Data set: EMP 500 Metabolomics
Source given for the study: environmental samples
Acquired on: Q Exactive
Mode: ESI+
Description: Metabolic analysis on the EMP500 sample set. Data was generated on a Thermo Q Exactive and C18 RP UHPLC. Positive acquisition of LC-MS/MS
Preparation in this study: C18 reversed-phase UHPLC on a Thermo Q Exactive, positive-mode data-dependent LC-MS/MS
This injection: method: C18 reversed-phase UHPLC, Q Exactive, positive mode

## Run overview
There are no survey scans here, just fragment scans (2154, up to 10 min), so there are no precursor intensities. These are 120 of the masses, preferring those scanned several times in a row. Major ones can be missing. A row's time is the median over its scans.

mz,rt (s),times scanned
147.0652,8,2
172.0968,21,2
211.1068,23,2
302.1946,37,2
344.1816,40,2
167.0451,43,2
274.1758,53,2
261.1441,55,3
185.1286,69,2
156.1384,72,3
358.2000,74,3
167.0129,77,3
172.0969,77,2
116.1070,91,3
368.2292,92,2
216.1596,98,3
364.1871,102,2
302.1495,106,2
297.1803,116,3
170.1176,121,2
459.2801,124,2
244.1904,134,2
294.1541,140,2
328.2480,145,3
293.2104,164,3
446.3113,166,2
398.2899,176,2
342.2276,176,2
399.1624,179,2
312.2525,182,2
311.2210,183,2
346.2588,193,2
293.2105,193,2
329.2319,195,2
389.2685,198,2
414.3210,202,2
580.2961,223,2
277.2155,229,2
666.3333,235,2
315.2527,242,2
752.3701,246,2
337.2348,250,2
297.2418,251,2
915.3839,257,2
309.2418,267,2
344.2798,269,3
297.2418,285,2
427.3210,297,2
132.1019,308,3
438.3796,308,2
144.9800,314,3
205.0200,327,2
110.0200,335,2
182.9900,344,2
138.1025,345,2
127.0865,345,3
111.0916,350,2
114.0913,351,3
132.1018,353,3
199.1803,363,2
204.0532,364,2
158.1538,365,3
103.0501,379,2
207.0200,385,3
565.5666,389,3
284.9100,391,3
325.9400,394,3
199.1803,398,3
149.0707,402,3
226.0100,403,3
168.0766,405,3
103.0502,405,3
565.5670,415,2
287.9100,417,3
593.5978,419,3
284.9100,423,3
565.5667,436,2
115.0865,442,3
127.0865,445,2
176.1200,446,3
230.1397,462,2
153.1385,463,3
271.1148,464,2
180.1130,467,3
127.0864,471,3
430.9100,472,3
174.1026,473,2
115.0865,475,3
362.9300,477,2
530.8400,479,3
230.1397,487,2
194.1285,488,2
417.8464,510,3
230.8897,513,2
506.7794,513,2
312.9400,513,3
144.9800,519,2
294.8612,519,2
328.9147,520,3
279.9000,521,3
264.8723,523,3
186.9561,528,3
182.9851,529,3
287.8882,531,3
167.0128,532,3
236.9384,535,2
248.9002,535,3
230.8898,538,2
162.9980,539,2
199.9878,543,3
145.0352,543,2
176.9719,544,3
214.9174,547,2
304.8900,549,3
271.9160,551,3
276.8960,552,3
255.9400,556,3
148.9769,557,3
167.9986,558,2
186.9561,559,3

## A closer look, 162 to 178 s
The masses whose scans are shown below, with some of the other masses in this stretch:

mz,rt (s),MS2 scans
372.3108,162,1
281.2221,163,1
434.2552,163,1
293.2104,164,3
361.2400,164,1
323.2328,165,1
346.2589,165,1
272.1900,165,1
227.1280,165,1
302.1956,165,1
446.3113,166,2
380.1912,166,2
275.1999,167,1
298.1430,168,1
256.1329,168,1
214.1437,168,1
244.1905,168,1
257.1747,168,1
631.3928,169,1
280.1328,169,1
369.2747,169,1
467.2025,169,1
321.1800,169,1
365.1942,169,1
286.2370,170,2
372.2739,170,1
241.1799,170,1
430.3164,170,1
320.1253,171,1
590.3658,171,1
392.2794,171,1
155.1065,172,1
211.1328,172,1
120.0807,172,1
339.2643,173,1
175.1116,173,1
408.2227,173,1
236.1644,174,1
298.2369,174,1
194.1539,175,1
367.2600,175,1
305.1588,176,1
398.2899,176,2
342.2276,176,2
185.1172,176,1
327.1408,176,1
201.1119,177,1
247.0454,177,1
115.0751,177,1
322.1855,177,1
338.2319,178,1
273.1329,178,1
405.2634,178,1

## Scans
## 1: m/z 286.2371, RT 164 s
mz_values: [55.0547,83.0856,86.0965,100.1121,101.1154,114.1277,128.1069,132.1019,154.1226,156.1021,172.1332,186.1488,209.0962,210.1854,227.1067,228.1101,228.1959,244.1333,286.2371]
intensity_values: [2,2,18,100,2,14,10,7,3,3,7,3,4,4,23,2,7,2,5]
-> The ion is C16H32NO3+. Confidence 0.98.
Annotated peaks:
- 86.0965 C5H12N+
- 100.1121 C6H14N+
- 114.1277 C7H16N+
- 128.1069 C7H14NO+
- 132.1019 C6H14NO2+
- 172.1332 C9H18NO2+
- 210.1854 C13H24NO+ (C3H8O2 lost)
- 228.1959 C13H26NO2+ (C3H6O lost)
- 286.2371 C16H32NO3+ (precursor)

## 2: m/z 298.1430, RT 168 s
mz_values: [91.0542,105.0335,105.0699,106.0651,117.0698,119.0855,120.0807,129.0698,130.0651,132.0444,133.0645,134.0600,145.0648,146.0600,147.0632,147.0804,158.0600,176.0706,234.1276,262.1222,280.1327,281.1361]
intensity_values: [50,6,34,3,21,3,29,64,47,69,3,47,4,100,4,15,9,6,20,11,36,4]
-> Likely formula C18H19NO3 ([M+H]+, ion C18H20NO3+). Confidence 0.92. Likely class: Indoles and derivatives.
Annotated peaks:
- 91.0542 C7H7+
- 105.0335 C7H5O+
- 105.0699 C8H9+
- 117.0698 C9H9+
- 120.0807 C8H10N+
- 129.0698 C10H9+
- 130.0651 C9H8N+
- 132.0444 C8H6NO+
- 134.0600 C8H8NO+
- 145.0648 C10H9O+
- 146.0600 C9H8NO+
- 147.0804 C10H11O+
- 158.0600 C10H8NO+
- 176.0706 C10H10NO2+
- 234.1276 C17H16N+ (CH2O2 + H2O lost)
- 262.1222 C18H16NO+ (2 H2O lost)
- 280.1327 C18H18NO2+ (H2O lost)

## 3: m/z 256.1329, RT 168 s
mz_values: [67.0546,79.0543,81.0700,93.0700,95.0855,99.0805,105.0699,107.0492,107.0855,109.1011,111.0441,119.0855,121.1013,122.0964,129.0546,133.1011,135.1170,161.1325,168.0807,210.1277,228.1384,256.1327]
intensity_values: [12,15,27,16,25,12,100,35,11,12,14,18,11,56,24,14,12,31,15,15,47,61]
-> Likely formula C16H17NO2 ([M+H]+, ion C16H18NO2+). Confidence 0.82.
Annotated peaks:
- 67.0546 C5H7+
- 79.0543 C6H7+
- 81.0700 C6H9+
- 93.0700 C7H9+
- 95.0855 C7H11+
- 99.0805 C6H11O+
- 105.0699 C8H9+
- 107.0492 C7H7O+
- 107.0855 C8H11+
- 109.1011 C8H13+
- 111.0441 C6H7O2+
- 119.0855 C9H11+
- 121.1013 C9H13+
- 122.0964 C8H12N+
- 133.1011 C10H13+
- 135.1170 C10H15+
- 168.0807 C12H10N+ (C4H8O2 lost)
- 210.1277 C15H16N+ (CH2O2 lost)
- 228.1384 C15H18NO+ (CO lost)
- 256.1327 C16H18NO2+ (precursor)

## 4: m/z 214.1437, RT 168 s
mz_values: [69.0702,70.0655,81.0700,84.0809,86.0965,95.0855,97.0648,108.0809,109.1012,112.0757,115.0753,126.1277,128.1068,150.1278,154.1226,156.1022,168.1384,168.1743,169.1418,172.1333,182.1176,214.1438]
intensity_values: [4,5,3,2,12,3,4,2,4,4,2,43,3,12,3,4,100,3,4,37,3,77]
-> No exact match. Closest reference: 1-acetamido-4-methylcyclohexane-1-carboxylic acid, CC(=O)NC1(C(=O)O)CCC(C)CC1 ([M+H]+ 200.1281), shifted by +14.0157 (+CH2). That gives C11H19NO3 ([M+H]+). The formula is firmer than the structure.
Annotated peaks:
- 69.0702 C5H9+
- 70.0655 C4H8N+
- 81.0700 C6H9+
- 84.0809 C5H10N+
- 95.0855 C7H11+
- 109.1012 C8H13+
- 126.1277 C8H16N+ (C3H4O3 lost)
- 154.1226 C9H16NO+ (C2H4O2 lost)
- 168.1384 C10H18NO+ (CH2O2 lost)
- 172.1333 C9H18NO2+ (C2H2O lost)
- 182.1176 C10H16NO2+ (CH4O lost)
- 214.1438 C11H20NO3+ (precursor)

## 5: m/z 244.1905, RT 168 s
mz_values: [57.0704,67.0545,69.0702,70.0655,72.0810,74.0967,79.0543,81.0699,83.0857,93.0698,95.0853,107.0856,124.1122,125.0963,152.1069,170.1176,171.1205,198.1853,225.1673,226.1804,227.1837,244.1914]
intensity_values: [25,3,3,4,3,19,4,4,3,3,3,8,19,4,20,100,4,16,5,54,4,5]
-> Likely formula C13H25NO3 ([M+H]+, ion C13H26NO3+). Confidence 0.97.
Annotated peaks:
- 57.0704 C4H9+
- 74.0967 C4H12N+
- 79.0543 C6H7+
- 81.0699 C6H9+
- 107.0856 C8H11+
- 124.1122 C8H14N+
- 170.1176 C9H16NO2+ (C4H10O lost)
- 198.1853 C12H24NO+ (CH2O2 lost)
- 226.1804 C13H24NO2+ (H2O lost)
- 244.1914 C13H26NO3+ (precursor)
Ranked candidates for C13H25NO3 [M+H]+:
- 9-(butylamino)-9-oxononanoic acid, CCCCNC(=O)CCCCCCCC(=O)O (0.11)
- CC(C)CNC(=O)CCCCCCCC(=O)O (in silico) (0.11)
- other (0.78)

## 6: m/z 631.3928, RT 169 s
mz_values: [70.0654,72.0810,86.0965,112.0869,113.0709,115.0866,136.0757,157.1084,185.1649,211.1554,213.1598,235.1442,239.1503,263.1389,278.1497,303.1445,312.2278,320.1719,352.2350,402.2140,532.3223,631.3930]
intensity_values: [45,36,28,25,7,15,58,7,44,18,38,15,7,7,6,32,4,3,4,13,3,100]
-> Likely formula C31H50N8O6 ([M+H]+, ion C31H51N8O6+). Confidence 0.97. Likely class: Carboxylic acids and derivatives.
Annotated peaks:
- 70.0654 C4H8N+
- 72.0810 C4H10N+
- 86.0965 C5H12N+
- 112.0869 C5H10N3+
- 113.0709 C5H9N2O+
- 115.0866 C5H11N2O+
- 136.0757 C8H10NO+
- 157.1084 C6H13N4O+
- 185.1649 C10H21N2O+
- 211.1554 C10H19N4O+
- 213.1598 C11H21N2O2+
- 235.1442 C13H19N2O2+
- 239.1503 C11H19N4O2+
- 263.1389 C14H19N2O3+
- 278.1497 C14H20N3O3+
- 303.1445 C15H19N4O3+
- 312.2278 C16H30N3O3+
- 320.1719 C15H22N5O3+
- 352.2350 C17H30N5O3+
- 402.2140 C20H28N5O4+
- 532.3223 C26H42N7O5+ (C5H9NO lost)
- 631.3930 C31H51N8O6+ (precursor)
Ranked candidates for C31H50N8O6 [M+H]+:
- CC(C)CC1NC(=O)C(C(C)C)NC(=O)C(CCCNC(=N)N)NC(=O)C(Cc2ccc(O)cc2)NC(=O)C(C(C)C)NC1=O (0.14)
- other (0.86)

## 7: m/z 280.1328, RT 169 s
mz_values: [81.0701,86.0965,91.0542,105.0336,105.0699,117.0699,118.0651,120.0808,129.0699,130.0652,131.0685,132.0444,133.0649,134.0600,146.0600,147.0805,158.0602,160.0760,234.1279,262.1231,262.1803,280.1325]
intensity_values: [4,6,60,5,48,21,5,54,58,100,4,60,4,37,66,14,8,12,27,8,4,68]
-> Comes out with scan 2, and together they fit one molecule, C18H19NO3, as [M+H]+ there and [M+H-H2O]+ here. That would make the ion C18H18NO2+.
Annotated peaks:
- 81.0701 C6H9+
- 91.0542 C7H7+
- 105.0336 C7H5O+
- 105.0699 C8H9+
- 117.0699 C9H9+
- 118.0651 C8H8N+
- 120.0808 C8H10N+
- 129.0699 C10H9+
- 130.0652 C9H8N+
- 132.0444 C8H6NO+
- 133.0649 C9H9O+
- 134.0600 C8H8NO+
- 146.0600 C9H8NO+
- 147.0805 C10H11O+
- 158.0602 C10H8NO+
- 160.0760 C10H10NO+
- 234.1279 C17H16N+ (CH2O2 lost)
- 262.1231 C18H16NO+ (H2O lost)
- 280.1325 C18H18NO2+ (precursor)

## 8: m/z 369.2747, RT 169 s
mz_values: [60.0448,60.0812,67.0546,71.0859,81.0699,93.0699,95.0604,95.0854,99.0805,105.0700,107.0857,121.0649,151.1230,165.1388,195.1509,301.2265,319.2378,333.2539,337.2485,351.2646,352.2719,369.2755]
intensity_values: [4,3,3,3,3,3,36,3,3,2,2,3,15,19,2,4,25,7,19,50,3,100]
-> Likely formula C20H36N2O4 ([M+H]+, ion C20H37N2O4+). Confidence 0.73.
Annotated peaks:
- 60.0448 C2H6NO+
- 60.0812 C3H10N+
- 67.0546 C5H7+
- 71.0859 C5H11+
- 81.0699 C6H9+
- 93.0699 C7H9+
- 95.0604 C5H7N2+
- 95.0854 C7H11+
- 99.0805 C6H11O+
- 105.0700 C8H9+
- 107.0857 C8H11+
- 121.0649 C8H9O+
- 151.1230 C9H15N2+
- 165.1388 C10H17N2+
- 301.2265 C19H29N2O+
- 319.2378 C19H31N2O2+
- 333.2539 C20H33N2O2+ (2 H2O lost)
- 337.2485 C19H33N2O3+ (CH4O lost)
- 351.2646 C20H35N2O3+ (H2O lost)
- 369.2755 C20H37N2O4+ (precursor)

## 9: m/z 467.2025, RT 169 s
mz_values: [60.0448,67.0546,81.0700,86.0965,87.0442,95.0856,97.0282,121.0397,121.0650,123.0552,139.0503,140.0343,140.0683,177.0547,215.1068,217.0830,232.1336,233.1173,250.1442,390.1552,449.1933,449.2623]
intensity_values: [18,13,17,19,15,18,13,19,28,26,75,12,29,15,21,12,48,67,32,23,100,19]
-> Best ion formula, uncertain: C22H31N2O9+. Confidence 0.55.
Annotated peaks:
- 60.0448 C2H6NO+
- 67.0546 C5H7+
- 81.0700 C6H9+
- 86.0965 C5H12N+
- 87.0442 C4H7O2+
- 95.0856 C7H11+
- 97.0282 C5H5O2+
- 121.0397 C6H5N2O+
- 121.0650 C8H9O+
- 123.0552 C6H7N2O+
- 139.0503 C6H7N2O2+
- 140.0343 C6H6NO3+
- 177.0547 C10H9O3+
- 215.1068 C14H15O2+
- 217.0830 C8H13N2O5+
- 232.1336 C14H18NO2+
- 233.1173 C14H17O3+
- 250.1442 C14H20NO3+
- 390.1552 C20H24NO7+ (C2H7NO2 lost)
- 449.1933 C22H29N2O8+ (H2O lost)

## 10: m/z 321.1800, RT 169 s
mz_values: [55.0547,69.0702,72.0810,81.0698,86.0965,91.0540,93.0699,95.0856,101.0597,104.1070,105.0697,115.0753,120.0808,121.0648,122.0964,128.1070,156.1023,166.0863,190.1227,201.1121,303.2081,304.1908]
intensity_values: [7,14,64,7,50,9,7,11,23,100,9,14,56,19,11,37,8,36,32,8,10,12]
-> Best ion formula, uncertain: C15H26N2NaO4+. This scan alone may not settle the call. Confidence 0.60.
Annotated peaks:
- 55.0547 C4H7+
- 69.0702 C5H9+
- 72.0810 C4H10N+
- 81.0698 C6H9+
- 86.0965 C5H12N+
- 91.0540 C7H7+
- 93.0699 C7H9+
- 95.0856 C7H11+
- 101.0597 C5H9O2+
- 104.1070 C5H14NO+
- 105.0697 C8H9+
- 115.0753 C6H11O2+
- 120.0808 C8H10N+
- 121.0648 C8H9O+
- 122.0964 C8H12N+
- 128.1070 C7H14NO+
- 156.1023 C8H14NO2+
- 166.0863 C9H12NO2+
- 190.1227 C12H16NO+
- 201.1121 C10H17O4+

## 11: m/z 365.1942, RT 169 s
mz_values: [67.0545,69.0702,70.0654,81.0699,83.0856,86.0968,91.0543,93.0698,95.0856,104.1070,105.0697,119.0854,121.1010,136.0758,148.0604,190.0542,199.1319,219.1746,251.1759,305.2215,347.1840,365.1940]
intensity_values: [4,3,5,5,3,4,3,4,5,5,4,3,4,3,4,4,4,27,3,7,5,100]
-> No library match. No confident formula. Precursor loses H2O to 347.1840. By mass alone: 136.0758 C8H10NO+, 121.1010 C9H13+, 119.0854 C9H11+, 105.0697 C8H9+, 104.1070 C5H14NO+, 95.0856 C7H11+, 93.0698 C7H9+, 91.0543 C7H7+, 86.0968 C5H12N+, 83.0856 C6H11+, 81.0699 C6H9+, 70.0654 C4H8N+, 69.0702 C5H9+, 67.0545 C5H7+. Commonly read as 104.1070 (choline), 70.0654 (proline immonium), though other structures fit.

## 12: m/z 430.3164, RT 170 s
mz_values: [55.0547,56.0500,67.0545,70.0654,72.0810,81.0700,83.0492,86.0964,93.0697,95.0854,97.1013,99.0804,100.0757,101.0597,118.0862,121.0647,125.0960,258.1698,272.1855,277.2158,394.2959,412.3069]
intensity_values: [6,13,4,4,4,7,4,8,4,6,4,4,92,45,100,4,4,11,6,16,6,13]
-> Best ion formula, uncertain: C23H44NO6+. This scan alone may not settle the call. Confidence 0.71.
Annotated peaks:
- 55.0547 C4H7+
- 81.0700 C6H9+
- 83.0492 C5H7O+
- 95.0854 C7H11+
- 101.0597 C5H9O2+
- 125.0960 C8H13O+
- 258.1698 C13H24NO4+
- 272.1855 C14H26NO4+
- 394.2959 C23H40NO4+ (2 H2O lost)
- 412.3069 C23H42NO5+ (H2O lost)

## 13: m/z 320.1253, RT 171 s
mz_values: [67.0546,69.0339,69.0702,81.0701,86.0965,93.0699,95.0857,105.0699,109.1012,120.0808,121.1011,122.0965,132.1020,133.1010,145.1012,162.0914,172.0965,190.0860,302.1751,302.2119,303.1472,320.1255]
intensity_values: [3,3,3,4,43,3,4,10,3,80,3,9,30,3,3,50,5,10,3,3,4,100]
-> Elutes with scan 2, and the two masses fit one molecule, C18H19NO3, as [M+H]+ there and [M+Na]+ here. That would make the ion C18H19NNaO3+.
Annotated peaks:
- 81.0701 C6H9+
- 86.0965 C5H12N+
- 95.0857 C7H11+
- 105.0699 C8H9+
- 120.0808 C8H10N+
- 122.0965 C8H12N+
- 132.1020 C6H14NO2+
- 162.0914 C10H12NO+
- 172.0965 C8H14NO3+
- 190.0860 C11H12NO2+
- 320.1255 C18H19NNaO3+ (precursor)

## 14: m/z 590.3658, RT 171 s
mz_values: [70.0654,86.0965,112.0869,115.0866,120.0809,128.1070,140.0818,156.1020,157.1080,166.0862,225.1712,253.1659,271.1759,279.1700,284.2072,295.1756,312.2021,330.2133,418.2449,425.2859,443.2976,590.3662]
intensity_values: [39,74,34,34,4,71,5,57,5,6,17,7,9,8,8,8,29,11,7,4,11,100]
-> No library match. No confident formula. By mass alone: 156.1020 C8H14NO2+, 140.0818 C6H10N3O+, 120.0809 C8H10N+, 115.0866 C5H11N2O+, 112.0869 C5H10N3+, 86.0965 C5H12N+, 70.0654 C4H8N+. Commonly read as 86.0965 (leucine or isoleucine immonium), 70.0654 (proline immonium), though other structures fit.

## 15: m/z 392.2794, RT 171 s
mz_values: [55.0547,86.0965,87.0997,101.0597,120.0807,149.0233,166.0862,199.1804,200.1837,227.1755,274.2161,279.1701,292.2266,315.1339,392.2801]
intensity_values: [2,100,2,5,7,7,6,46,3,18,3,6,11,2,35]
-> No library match. No confident formula. By mass alone: 120.0807 C8H10N+, 86.0965 C5H12N+. Commonly read as 86.0965 (leucine or isoleucine immonium), though other structures fit.

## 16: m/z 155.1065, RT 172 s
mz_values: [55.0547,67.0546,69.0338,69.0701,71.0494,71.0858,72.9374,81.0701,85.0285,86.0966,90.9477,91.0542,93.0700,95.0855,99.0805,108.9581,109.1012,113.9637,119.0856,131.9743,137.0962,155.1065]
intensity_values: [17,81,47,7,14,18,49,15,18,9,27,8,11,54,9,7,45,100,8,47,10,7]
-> The ion is C9H15O2+. Confidence 1.00.
Annotated peaks:
- 55.0547 C4H7+
- 67.0546 C5H7+ (C4H8O2 lost)
- 69.0338 C4H5O+ (C5H10O lost)
- 69.0701 C5H9+ (C4H6O2 lost)
- 71.0494 C4H7O+ (C5H8O lost)
- 71.0858 C5H11+ (C4H4O2 lost)
- 81.0701 C6H9+ (C3H6O2 lost)
- 85.0285 C4H5O2+ (C5H10 lost)
- 91.0542 C7H7+
- 93.0700 C7H9+ (C2H6O2 lost)
- 95.0855 C7H11+ (C2H4O2 lost)
- 99.0805 C6H11O+ (C3H4O lost)
- 109.1012 C8H13+ (CH2O2 lost)
- 119.0856 C9H11+ (2 H2O lost)
- 137.0962 C9H13O+ (H2O lost)
- 155.1065 C9H15O2+ (precursor)
Ranked candidates:
- 5-pentyl-3H-furan-2-one, CCCCCC1=CCC(=O)O1 as [M+H]+ (0.10)
- 4-oxononanoic acid, CCCCCC(=O)CCC(=O)O as [M+H-H2O]+ (0.06)
- other (0.84)

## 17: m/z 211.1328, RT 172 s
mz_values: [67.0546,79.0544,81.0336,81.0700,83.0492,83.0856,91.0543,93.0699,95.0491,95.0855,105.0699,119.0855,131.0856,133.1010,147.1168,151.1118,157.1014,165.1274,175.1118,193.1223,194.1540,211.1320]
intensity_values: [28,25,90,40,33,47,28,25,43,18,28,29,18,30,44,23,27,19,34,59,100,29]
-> The ion is C12H19O3+. Confidence 1.00.
Annotated peaks:
- 67.0546 C5H7+
- 79.0544 C6H7+
- 81.0336 C5H5O+
- 81.0700 C6H9+
- 83.0492 C5H7O+
- 83.0856 C6H11+
- 91.0543 C7H7+
- 93.0699 C7H9+
- 95.0491 C6H7O+
- 95.0855 C7H11+
- 105.0699 C8H9+
- 119.0855 C9H11+ (C3H8O3 lost)
- 131.0856 C10H11+
- 133.1010 C10H13+ (C2H6O3 lost)
- 147.1168 C11H15+ (CH2O2 + H2O lost)
- 151.1118 C10H15O+ (C2H4O2 lost)
- 157.1014 C12H13+ (3 H2O lost)
- 165.1274 C11H17O+ (CH2O2 lost)
- 175.1118 C12H15O+ (2 H2O lost)
- 193.1223 C12H17O2+ (H2O lost)
- 211.1320 C12H19O3+ (precursor)
Ranked candidates for C12H18O3 [M+H]+:
- 2-furan-octanoic acid, O=C(O)CCCCCCCc1ccco1 (0.47)
- other (0.53)

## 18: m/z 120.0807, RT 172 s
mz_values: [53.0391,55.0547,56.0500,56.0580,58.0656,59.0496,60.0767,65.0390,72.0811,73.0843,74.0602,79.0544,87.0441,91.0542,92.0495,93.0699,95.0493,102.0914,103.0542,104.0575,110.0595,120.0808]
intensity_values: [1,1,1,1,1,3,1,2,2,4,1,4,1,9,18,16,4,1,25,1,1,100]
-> The ion is C8H10N+. Confidence 1.00.
Annotated peaks:
- 65.0390 C5H5+ (C3H5N lost)
- 79.0544 C6H7+ (C2H3N lost)
- 91.0542 C7H7+ (CH3N lost)
- 92.0495 C6H6N+ (C2H4 lost)
- 93.0699 C7H9+ (HCN lost)
- 103.0542 C8H7+ (NH3 lost)
- 120.0808 C8H10N+ (precursor)

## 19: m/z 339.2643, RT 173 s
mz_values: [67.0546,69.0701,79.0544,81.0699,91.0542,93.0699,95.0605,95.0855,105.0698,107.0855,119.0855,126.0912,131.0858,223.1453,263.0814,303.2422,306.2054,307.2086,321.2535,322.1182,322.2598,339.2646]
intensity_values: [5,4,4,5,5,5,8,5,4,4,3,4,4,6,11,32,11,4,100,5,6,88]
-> The ion is C19H35N2O3+. Confidence 0.99.
Annotated peaks:
- 67.0546 C5H7+
- 69.0701 C5H9+
- 79.0544 C6H7+
- 81.0699 C6H9+
- 91.0542 C7H7+
- 93.0699 C7H9+
- 95.0605 C5H7N2+
- 95.0855 C7H11+
- 105.0698 C8H9+
- 223.1453 C12H19N2O2+
- 303.2422 C19H31N2O+ (2 H2O lost)
- 321.2535 C19H33N2O2+ (H2O lost)
- 339.2646 C19H35N2O3+ (precursor)

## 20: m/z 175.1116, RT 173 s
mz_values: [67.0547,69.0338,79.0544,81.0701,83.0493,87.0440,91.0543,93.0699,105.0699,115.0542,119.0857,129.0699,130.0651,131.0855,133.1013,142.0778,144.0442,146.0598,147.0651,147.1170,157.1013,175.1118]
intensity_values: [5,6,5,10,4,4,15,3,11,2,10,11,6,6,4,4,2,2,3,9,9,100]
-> The ion is C12H15O+. May be an in-source fragment. Confidence 1.00.
Annotated peaks:
- 67.0547 C5H7+
- 69.0338 C4H5O+
- 79.0544 C6H7+ (C6H8O lost)
- 81.0701 C6H9+ (C6H6O lost)
- 83.0493 C5H7O+ (C7H8 lost)
- 91.0543 C7H7+ (C5H8O lost)
- 93.0699 C7H9+ (C5H6O lost)
- 105.0699 C8H9+ (C4H6O lost)
- 115.0542 C9H7+ (C3H8O lost)
- 119.0857 C9H11+ (C3H4O lost)
- 129.0699 C10H9+ (C2H6O lost)
- 131.0855 C10H11+ (C2H4O lost)
- 133.1013 C10H13+ (C2H2O lost)
- 142.0778 C11H10+•
- 147.1170 C11H15+ (CO lost)
- 157.1013 C12H13+ (H2O lost)
- 175.1118 C12H15O+ (precursor)

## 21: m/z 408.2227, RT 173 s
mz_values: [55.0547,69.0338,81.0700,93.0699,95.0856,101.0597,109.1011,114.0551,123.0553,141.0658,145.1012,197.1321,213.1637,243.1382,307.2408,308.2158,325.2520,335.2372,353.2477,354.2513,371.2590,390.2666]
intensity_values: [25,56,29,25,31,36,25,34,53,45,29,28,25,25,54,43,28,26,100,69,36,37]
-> The ion is C18H34NO9+. Confidence 0.91. Likely class: Carboxylic acids and derivatives. This scan alone may not settle the call.
Annotated peaks:
- 55.0547 C4H7+
- 69.0338 C4H5O+
- 81.0700 C6H9+
- 93.0699 C7H9+
- 95.0856 C7H11+
- 101.0597 C5H9O2+
- 109.1011 C8H13+
- 145.1012 C11H13+
- 197.1321 C15H17+
- 213.1637 C16H21+
- 243.1382 C16H19O2+

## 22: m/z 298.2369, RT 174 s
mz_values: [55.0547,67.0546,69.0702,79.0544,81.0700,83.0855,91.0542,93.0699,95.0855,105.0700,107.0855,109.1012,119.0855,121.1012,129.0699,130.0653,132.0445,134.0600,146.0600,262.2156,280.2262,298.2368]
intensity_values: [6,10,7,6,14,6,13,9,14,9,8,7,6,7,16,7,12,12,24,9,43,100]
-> The ion is C17H32NO3+. Confidence 0.99.
Annotated peaks:
- 55.0547 C4H7+
- 67.0546 C5H7+
- 69.0702 C5H9+
- 79.0544 C6H7+
- 81.0700 C6H9+
- 83.0855 C6H11+
- 91.0542 C7H7+
- 93.0699 C7H9+
- 95.0855 C7H11+
- 105.0700 C8H9+
- 107.0855 C8H11+
- 109.1012 C8H13+
- 119.0855 C9H11+
- 121.1012 C9H13+
- 129.0699 C10H9+
- 130.0653 C9H8N+
- 134.0600 C8H8NO+
- 262.2156 C17H28NO+ (2 H2O lost)
- 280.2262 C17H30NO2+ (H2O lost)
- 298.2368 C17H32NO3+ (precursor)

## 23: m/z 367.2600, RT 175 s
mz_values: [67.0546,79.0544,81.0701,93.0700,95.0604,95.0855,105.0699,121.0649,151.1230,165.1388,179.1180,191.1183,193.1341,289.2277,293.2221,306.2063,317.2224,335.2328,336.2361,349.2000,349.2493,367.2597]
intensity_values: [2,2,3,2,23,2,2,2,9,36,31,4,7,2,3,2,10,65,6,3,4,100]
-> Best ion formula, uncertain: C20H35N2O4+. Confidence 0.58.
Annotated peaks:
- 81.0701 C6H9+
- 95.0604 C5H7N2+
- 151.1230 C9H15N2+
- 165.1388 C10H17N2+
- 179.1180 C10H15N2O+
- 191.1183 C11H15N2O+
- 193.1341 C11H17N2O+
- 293.2221 C17H29N2O2+ (C3H6O2 lost)
- 317.2224 C19H29N2O2+
- 335.2328 C19H31N2O3+ (CH4O lost)
- 349.2493 C20H33N2O3+ (H2O lost)
- 367.2597 C20H35N2O4+ (precursor)
Ranked candidates for C20H34N2O4 [M+H]+:
- COC(=O)C=CCCCCC1CNC(=O)N1CCC(O)C1CCCCC1 (0.22)
- COC(=O)C=CCCCCC1CN(CCC(O)C2CCCCC2)C(=O)N1 (0.13)
- CCCCCCC1CCC2(NC(=O)NC2=O)C1CCCCCCC(=O)O (0.10)
- other (0.55)

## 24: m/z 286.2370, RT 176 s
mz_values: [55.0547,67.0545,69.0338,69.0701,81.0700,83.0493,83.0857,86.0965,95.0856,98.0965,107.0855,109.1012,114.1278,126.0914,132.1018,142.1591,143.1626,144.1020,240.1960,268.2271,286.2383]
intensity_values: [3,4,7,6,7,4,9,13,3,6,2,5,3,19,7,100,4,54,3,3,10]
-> Likely formula C16H31NO3 ([M+H]+, ion C16H32NO3+). Confidence 0.73.
Annotated peaks:
- 67.0545 C5H7+
- 69.0338 C4H5O+
- 69.0701 C5H9+
- 81.0700 C6H9+
- 83.0493 C5H7O+
- 83.0857 C6H11+
- 86.0965 C5H12N+
- 98.0965 C6H12N+
- 109.1012 C8H13+
- 126.0914 C7H12NO+
- 132.1018 C6H14NO2+
- 142.1591 C9H20N+
- 144.1020 C7H14NO2+
- 286.2383 C16H32NO3+ (precursor)

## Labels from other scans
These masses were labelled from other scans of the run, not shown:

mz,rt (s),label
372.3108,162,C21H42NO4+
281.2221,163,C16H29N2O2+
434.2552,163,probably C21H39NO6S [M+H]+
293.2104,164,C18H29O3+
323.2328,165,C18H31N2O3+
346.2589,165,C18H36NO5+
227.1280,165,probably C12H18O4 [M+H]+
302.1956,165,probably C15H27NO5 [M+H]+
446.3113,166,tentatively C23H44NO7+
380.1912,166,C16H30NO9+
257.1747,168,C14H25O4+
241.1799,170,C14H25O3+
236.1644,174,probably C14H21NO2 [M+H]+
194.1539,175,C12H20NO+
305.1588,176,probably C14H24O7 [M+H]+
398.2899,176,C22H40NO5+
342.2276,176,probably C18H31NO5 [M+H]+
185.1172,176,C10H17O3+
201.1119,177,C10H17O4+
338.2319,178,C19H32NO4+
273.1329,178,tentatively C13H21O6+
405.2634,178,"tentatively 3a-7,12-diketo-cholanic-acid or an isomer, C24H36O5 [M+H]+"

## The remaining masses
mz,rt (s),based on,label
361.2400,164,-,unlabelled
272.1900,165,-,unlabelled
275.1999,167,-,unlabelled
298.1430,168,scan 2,probably C18H19NO3 [M+H]+
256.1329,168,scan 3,probably C16H17NO2 [M+H]+
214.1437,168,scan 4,probably C11H19NO3 [M+H]+
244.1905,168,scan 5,probably C13H25NO3 [M+H]+
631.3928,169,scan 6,probably C31H50N8O6 [M+H]+
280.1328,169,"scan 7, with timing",probably [M+H-H2O]+ of the molecule that gives 298.1430 (C18H19NO3)
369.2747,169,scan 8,probably C20H36N2O4 [M+H]+
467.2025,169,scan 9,tentatively C22H31N2O9+
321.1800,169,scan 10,tentatively C15H26N2NaO4+
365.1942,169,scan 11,unlabelled
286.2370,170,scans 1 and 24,probably C16H31NO3 [M+H]+
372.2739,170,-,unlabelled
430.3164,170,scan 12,tentatively C23H44NO6+
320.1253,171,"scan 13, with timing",probably [M+Na]+ of the molecule that gives 298.1430 (C18H19NO3)
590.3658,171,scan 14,unlabelled
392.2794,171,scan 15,unlabelled
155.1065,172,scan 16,C9H15O2+
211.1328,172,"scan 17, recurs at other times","C12H19O3+ (perhaps background, or a peak's tail)"
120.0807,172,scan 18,C8H10N+
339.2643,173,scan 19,C19H35N2O3+
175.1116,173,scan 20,C12H15O+
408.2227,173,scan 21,probably C18H34NO9+
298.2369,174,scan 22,C17H32NO3+
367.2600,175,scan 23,tentatively C20H35N2O4+
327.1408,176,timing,probably [M+Na]+ of the molecule that gives 305.1588 (C14H24O7)
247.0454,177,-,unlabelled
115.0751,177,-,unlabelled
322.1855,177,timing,probably [M+NH4]+ of the molecule that gives 305.1588 (C14H24O7)

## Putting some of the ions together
- At 168 s, 3 masses probably come from one molecule, C18H19NO3: 298.1430 [M+H]+, 320.1253 [M+Na]+ and 280.1328 [M+H-H2O]+.
- At 176 s, 3 masses probably come from one molecule, C14H24O7: 305.1588 [M+H]+, 327.1408 [M+Na]+ and 322.1855 [M+NH4]+.